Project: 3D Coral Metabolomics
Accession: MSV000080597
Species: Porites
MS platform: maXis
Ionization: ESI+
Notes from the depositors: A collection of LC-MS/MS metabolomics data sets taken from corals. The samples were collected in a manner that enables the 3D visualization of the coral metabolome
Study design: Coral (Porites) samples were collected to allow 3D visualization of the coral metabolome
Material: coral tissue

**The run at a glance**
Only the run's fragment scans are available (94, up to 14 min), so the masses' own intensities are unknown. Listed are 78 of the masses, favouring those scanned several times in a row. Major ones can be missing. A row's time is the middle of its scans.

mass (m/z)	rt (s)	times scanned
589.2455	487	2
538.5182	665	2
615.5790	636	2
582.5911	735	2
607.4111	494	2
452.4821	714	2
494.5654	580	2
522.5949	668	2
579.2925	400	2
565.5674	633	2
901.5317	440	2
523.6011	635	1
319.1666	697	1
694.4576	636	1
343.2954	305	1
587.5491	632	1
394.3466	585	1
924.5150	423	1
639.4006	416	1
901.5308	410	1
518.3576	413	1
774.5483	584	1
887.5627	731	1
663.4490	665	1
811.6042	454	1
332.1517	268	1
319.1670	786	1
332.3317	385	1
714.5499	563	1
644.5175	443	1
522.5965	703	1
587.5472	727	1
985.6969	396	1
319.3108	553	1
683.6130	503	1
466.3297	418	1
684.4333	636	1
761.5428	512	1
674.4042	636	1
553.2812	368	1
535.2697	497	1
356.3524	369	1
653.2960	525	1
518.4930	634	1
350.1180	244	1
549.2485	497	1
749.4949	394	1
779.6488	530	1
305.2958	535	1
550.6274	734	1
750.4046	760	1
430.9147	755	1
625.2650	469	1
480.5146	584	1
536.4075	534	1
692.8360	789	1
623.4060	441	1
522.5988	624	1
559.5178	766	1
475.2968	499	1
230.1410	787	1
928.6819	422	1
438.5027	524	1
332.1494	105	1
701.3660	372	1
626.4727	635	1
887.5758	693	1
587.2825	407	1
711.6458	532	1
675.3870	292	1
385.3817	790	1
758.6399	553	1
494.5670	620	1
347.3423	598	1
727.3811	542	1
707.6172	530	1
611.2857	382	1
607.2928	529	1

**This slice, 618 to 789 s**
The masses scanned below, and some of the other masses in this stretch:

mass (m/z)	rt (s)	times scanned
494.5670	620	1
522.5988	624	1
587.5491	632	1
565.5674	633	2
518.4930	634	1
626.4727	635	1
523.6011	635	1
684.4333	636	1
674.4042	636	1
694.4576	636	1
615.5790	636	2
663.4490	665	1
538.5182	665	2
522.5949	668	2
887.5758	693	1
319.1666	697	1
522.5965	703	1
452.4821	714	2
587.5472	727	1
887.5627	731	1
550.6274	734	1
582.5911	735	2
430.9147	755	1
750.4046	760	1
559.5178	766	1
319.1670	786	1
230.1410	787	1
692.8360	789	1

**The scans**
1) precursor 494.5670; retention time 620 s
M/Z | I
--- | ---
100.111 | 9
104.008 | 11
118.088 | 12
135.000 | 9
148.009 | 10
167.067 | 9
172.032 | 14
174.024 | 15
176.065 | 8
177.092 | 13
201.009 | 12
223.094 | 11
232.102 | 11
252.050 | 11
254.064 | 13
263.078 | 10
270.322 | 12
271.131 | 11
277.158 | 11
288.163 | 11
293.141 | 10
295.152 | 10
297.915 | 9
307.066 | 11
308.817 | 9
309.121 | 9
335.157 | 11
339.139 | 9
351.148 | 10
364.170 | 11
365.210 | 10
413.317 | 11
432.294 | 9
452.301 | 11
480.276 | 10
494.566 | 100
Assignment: Tentative composition C34H72N+. This scan alone may not settle the call. Some main peaks are unassigned, so the spectrum may be mixed.

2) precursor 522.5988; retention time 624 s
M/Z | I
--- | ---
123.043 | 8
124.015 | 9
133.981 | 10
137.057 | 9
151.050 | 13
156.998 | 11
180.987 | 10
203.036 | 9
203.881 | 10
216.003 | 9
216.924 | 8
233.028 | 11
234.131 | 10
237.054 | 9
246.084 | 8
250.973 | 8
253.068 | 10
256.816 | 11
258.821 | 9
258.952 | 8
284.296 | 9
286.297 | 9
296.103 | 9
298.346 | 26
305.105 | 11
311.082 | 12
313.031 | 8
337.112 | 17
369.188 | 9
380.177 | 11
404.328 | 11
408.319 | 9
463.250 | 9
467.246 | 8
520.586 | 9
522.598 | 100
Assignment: Tentative composition C36H76N+.

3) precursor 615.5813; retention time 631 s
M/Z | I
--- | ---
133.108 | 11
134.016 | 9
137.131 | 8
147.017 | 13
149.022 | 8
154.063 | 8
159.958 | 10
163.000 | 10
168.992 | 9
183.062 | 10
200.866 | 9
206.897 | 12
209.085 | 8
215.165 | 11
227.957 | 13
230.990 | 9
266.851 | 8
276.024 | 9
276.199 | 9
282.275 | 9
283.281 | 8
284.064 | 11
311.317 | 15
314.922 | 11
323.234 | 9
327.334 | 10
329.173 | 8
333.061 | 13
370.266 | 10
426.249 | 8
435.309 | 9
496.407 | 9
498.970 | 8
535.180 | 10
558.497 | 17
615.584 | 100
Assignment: Tentative composition C38H76N2NaO2+. This ion alone may not settle the call.

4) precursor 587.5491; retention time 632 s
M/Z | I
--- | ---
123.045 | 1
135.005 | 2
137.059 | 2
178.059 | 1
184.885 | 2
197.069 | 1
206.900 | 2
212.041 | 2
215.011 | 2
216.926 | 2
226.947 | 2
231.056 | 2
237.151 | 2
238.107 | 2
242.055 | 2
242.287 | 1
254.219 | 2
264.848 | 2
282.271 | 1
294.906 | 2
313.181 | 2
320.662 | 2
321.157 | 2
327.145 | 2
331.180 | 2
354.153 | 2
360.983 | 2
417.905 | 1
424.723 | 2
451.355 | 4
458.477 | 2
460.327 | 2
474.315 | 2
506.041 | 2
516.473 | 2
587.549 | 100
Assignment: Tentative composition C36H72N2NaO2+. This ion alone may not settle the call.

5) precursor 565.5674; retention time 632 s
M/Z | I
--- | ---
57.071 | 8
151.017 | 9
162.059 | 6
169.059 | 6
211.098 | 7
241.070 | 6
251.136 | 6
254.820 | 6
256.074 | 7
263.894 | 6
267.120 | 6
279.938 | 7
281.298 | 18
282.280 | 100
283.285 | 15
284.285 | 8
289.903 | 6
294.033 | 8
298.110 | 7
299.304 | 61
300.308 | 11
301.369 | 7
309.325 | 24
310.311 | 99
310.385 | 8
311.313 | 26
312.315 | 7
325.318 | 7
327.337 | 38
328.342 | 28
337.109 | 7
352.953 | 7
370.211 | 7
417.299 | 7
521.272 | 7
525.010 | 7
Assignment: Fragments: 327.337 C20H43N2O+, 310.311 C20H40NO+, 309.325 C20H41N2+, 299.304 C18H39N2O+, 282.280 C18H36NO+, 57.071 C4H9+. [M+H]+ of C36H72N2O2; a weak lead is N-[2-(hexadecanoylamino)ethyl]octadecanamide, CCCCCCCCCCCCCCCCCC(=O)NCCNC(=O)CCCCCCCCCCCCCCC or something close to it.

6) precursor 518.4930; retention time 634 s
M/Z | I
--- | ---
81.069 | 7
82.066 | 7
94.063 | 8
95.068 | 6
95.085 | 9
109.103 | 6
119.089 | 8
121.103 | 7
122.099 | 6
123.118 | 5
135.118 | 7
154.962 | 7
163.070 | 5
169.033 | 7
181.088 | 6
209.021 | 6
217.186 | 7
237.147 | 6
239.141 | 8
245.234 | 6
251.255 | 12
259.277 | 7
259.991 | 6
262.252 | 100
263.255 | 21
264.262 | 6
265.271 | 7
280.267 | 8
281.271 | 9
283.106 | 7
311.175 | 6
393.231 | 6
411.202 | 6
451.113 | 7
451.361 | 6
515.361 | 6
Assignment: Fragment formulas: 262.252 C18H32N+, 95.085 C7H11+. Likely the lipid Cer 34:2;O2 (C34H65NO3, [M+H-H2O]+).

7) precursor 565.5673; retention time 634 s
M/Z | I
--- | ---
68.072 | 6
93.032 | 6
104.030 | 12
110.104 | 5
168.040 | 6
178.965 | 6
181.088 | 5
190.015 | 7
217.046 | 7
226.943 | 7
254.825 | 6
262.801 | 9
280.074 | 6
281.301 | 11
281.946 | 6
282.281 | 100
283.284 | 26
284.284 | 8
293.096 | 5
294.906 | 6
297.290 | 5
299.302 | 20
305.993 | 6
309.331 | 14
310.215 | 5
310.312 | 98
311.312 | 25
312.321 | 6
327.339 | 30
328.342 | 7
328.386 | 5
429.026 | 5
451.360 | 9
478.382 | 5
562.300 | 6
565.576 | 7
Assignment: Assigned ions: 327.339 C20H43N2O+, 310.312 C20H40NO+, 297.290 C18H37N2O+, 282.281 C18H36NO+, 93.032 C6H5O+. Tentative composition C36H73N2O2+.
Candidates for C36H72N2O2 [M+H]+, with the chance of each: 0.18 N-[2-(hexadecanoylamino)ethyl]octadecanamide, CCCCCCCCCCCCCCCCCC(=O)NCCNC(=O)CCCCCCCCCCCCCCC; 0.14 N-[4-(hexadecanoylamino)butyl]hexadecanamide, CCCCCCCCCCCCCCCC(=O)NCCCCNC(=O)CCCCCCCCCCCCCCC; 0.68 something else

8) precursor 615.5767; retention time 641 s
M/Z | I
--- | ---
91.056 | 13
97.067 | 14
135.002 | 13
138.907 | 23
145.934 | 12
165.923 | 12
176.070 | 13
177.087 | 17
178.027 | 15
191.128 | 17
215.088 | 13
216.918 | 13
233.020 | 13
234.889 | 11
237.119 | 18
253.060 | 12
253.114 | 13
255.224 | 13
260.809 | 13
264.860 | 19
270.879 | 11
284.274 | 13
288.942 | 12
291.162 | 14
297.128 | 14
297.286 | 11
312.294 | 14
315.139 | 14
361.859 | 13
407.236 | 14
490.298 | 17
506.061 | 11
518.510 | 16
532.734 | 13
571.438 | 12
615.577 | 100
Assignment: Tentative composition C38H76N2NaO2+. This ion alone may not settle the call. Some main peaks are unassigned, so the spectrum may be mixed.

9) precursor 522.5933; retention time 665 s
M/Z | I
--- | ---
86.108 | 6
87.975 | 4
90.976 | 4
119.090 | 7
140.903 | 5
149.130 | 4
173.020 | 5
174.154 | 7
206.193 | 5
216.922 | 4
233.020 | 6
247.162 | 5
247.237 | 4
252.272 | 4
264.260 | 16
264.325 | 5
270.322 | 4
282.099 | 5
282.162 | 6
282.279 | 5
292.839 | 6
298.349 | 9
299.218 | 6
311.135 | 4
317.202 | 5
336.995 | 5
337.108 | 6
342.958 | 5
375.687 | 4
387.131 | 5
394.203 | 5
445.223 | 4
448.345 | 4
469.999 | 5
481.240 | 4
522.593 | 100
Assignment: Tentative composition C36H76N+. This scan alone may not settle the call.

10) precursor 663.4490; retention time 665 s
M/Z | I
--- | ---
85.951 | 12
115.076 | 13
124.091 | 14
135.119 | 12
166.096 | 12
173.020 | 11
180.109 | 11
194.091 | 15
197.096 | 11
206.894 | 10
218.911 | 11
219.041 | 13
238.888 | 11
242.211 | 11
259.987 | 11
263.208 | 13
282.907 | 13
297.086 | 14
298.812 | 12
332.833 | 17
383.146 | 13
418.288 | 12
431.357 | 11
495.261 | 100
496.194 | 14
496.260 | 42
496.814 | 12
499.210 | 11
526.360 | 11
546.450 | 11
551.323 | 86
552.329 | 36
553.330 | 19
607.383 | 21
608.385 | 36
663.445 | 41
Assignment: Precursor loses C4H8 to 607.383. Ion formula C42H64O4P+; adduct and structure open. This scan alone may not settle the call. Some main peaks are unassigned, so the spectrum may be mixed.

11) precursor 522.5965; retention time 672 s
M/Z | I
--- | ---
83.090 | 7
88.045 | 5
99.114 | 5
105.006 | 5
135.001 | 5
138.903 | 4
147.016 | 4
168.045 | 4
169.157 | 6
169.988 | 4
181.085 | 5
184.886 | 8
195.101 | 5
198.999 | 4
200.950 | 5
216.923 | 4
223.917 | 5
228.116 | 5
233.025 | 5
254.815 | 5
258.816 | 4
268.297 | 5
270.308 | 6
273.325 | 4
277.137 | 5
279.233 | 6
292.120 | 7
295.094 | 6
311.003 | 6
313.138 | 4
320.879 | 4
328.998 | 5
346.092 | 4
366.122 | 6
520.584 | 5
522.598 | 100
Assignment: Tentative composition C36H76N+.

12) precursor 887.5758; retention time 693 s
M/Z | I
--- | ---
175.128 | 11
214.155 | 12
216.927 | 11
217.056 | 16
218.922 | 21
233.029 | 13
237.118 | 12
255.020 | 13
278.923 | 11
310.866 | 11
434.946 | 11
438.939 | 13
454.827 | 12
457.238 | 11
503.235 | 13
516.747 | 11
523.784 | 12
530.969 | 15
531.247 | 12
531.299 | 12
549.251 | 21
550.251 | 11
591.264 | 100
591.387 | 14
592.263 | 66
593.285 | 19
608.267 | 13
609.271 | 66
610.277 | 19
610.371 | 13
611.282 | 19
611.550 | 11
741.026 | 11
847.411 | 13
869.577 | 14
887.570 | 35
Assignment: Tentative composition C55H75N4O6+. This scan alone may not settle the call.
Candidates for C55H74N4O6 [M+H]+, with the chance of each: 0.11 Bacteriochlorophyll B, CC=C1c2cc3[nH]c4c(c3C)C(=O)C(C(=O)OC)c4c3nc(cc4[nH]c(cc(n2)C1C)c(C(C)=O)c4C)C(C)C3CCC(=O)OCC=C(C)CCCC(C)CCCC(C)CCCC(C)C; 0.89 something else

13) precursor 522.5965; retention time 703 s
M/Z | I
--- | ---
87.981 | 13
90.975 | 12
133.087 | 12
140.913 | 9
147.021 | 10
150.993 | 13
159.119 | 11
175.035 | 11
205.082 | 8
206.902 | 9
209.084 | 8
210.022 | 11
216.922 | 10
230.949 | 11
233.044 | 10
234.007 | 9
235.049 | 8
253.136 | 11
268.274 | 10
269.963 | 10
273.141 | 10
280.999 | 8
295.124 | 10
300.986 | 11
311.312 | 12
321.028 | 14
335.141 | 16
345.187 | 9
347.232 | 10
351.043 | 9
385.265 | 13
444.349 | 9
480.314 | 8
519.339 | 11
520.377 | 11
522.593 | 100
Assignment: Tentative composition C36H76N+. Some main peaks are unassigned, so the spectrum may be mixed.

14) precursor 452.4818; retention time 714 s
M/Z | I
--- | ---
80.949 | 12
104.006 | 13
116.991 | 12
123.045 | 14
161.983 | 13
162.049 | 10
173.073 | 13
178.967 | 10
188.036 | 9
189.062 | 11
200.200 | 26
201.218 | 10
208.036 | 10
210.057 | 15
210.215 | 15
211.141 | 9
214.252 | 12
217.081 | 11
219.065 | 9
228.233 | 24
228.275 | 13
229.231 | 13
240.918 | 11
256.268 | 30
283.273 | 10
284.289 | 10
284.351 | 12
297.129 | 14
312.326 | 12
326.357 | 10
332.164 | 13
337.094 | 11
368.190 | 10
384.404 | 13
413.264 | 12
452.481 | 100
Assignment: Tentative composition C30H62NO+. This scan alone may not settle the call. Some main peaks are unassigned, so the spectrum may be mixed.

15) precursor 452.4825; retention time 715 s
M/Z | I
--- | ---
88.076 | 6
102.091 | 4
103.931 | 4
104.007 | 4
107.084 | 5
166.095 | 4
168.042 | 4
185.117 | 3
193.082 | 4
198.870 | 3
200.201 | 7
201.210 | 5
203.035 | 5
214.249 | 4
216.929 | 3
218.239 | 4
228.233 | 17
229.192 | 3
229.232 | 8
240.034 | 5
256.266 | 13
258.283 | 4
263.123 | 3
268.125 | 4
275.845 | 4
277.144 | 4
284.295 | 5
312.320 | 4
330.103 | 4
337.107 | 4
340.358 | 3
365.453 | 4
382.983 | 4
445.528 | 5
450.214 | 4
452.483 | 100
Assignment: Fragment formulas: 256.266 C16H34NO+, 228.233 C14H30NO+, 200.201 C12H26NO+. Tentative composition C30H62NO+.

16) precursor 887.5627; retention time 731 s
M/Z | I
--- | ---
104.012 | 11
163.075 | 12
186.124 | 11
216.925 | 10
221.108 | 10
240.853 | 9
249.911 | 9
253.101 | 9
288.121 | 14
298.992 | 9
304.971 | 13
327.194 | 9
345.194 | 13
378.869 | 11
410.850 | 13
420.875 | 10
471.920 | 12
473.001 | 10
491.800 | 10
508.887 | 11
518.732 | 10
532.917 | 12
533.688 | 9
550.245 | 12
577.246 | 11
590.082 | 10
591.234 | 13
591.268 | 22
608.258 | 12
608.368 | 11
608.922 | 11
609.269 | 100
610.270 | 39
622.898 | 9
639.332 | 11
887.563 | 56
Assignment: Tentative composition C55H75N4O6+. This scan alone may not settle the call.
Candidates for C55H74N4O6 [M+H]+, with the chance of each: 0.11 Bacteriochlorophyll B, CC=C1c2cc3[nH]c4c(c3C)C(=O)C(C(=O)OC)c4c3nc(cc4[nH]c(cc(n2)C1C)c(C(C)=O)c4C)C(C)C3CCC(=O)OCC=C(C)CCCC(C)CCCC(C)CCCC(C)C; 0.04 C=Cc1c(=CO)c2cc3nc(c4c5nc(cc6[nH]c(cc1[nH]2)c(C)c6CC)=C(C)C5=C(O)C4C(=O)OC)C(CCC(=O)OCC=C(C)CCCC(C)CCCC(C)CCCC(C)C)C3C; 0.03 C=Cc1c2[nH]c(c1C)C=C1NC(=C3c4[nH]c(c(C)c4C(=O)C3C(=O)OC)C=c3[nH]c(c(C=O)c3CC)=C2)C(CCC(=O)OCC=C(C)CCCC(C)CCCC(C)CCCC(C)C)C1C; 0.82 something else

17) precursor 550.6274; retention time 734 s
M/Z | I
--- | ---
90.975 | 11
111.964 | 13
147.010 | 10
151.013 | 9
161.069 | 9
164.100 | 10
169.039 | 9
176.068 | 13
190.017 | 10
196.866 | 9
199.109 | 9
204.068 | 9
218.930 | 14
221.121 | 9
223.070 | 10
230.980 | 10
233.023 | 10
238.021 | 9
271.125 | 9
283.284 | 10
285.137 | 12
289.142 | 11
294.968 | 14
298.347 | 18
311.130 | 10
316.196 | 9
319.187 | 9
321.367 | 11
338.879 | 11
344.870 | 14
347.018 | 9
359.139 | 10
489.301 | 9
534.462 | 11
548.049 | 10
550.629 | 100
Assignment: Tentative composition C38H80N+. Some main peaks are unassigned, so the spectrum may be mixed.

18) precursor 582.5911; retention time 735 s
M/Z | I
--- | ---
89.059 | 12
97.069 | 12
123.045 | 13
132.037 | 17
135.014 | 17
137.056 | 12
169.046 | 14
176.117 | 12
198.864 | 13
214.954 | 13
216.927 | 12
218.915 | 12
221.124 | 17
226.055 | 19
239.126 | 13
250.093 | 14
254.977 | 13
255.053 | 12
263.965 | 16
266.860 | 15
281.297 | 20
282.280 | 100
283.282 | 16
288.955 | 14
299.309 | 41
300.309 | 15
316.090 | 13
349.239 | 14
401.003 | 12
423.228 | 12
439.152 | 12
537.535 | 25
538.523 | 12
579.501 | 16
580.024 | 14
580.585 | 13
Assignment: Precursor loses C2H7N to 537.535. Small ions: 123.045 C7H7O2+, 89.059 C4H9O2+.

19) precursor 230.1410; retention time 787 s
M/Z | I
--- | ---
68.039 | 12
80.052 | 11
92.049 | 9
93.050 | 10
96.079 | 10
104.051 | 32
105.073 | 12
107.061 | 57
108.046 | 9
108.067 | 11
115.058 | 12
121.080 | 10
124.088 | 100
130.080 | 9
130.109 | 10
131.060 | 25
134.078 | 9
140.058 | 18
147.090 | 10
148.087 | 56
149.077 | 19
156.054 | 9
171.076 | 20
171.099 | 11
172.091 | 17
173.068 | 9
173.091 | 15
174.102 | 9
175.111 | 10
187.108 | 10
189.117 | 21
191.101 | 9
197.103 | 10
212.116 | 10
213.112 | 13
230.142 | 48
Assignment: Unknown.

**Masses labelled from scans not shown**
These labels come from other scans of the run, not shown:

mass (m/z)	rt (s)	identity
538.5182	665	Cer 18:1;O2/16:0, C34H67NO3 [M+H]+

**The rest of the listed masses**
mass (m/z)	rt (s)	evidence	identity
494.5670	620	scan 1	tentatively C34H72N+ (the spectrum may be mixed)
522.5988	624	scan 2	tentatively C36H76N+
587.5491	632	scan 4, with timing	probably [M+Na]+ of the molecule that gives 565.5674 (tentatively N-[2-(hexadecanoylamino)ethyl]octadecanamide or an isomer), usually a lab contaminant
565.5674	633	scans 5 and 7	tentatively N-[2-(hexadecanoylamino)ethyl]octadecanamide or an isomer, C36H72N2O2 [M+H]+, usually a lab contaminant
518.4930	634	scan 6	likely Cer 34:2;O2, C34H65NO3 [M+H-H2O]+
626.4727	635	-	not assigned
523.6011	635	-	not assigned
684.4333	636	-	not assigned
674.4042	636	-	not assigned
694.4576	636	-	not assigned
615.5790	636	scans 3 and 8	tentatively C38H76N2NaO2+
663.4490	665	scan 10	probably C42H64O4P+ (the spectrum may be mixed)
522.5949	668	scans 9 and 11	tentatively C36H76N+
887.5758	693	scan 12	tentatively C55H75N4O6+
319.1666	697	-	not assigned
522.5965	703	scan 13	tentatively C36H76N+ (the spectrum may be mixed)
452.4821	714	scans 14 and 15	tentatively C30H62NO+ (the spectrum may be mixed)
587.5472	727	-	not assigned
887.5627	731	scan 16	tentatively C55H75N4O6+
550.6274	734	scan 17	tentatively C38H80N+ (the spectrum may be mixed)
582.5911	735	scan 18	not assigned
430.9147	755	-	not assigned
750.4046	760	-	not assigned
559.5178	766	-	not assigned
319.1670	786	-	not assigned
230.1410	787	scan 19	not assigned
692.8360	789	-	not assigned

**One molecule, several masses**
- At 633 s, 2 masses probably come from one molecule, tentatively N-[2-(hexadecanoylamino)ethyl]octadecanamide or an isomer (C36H72N2O2), usually a lab contaminant: 565.5674 [M+H]+ and 587.5491 [M+Na]+.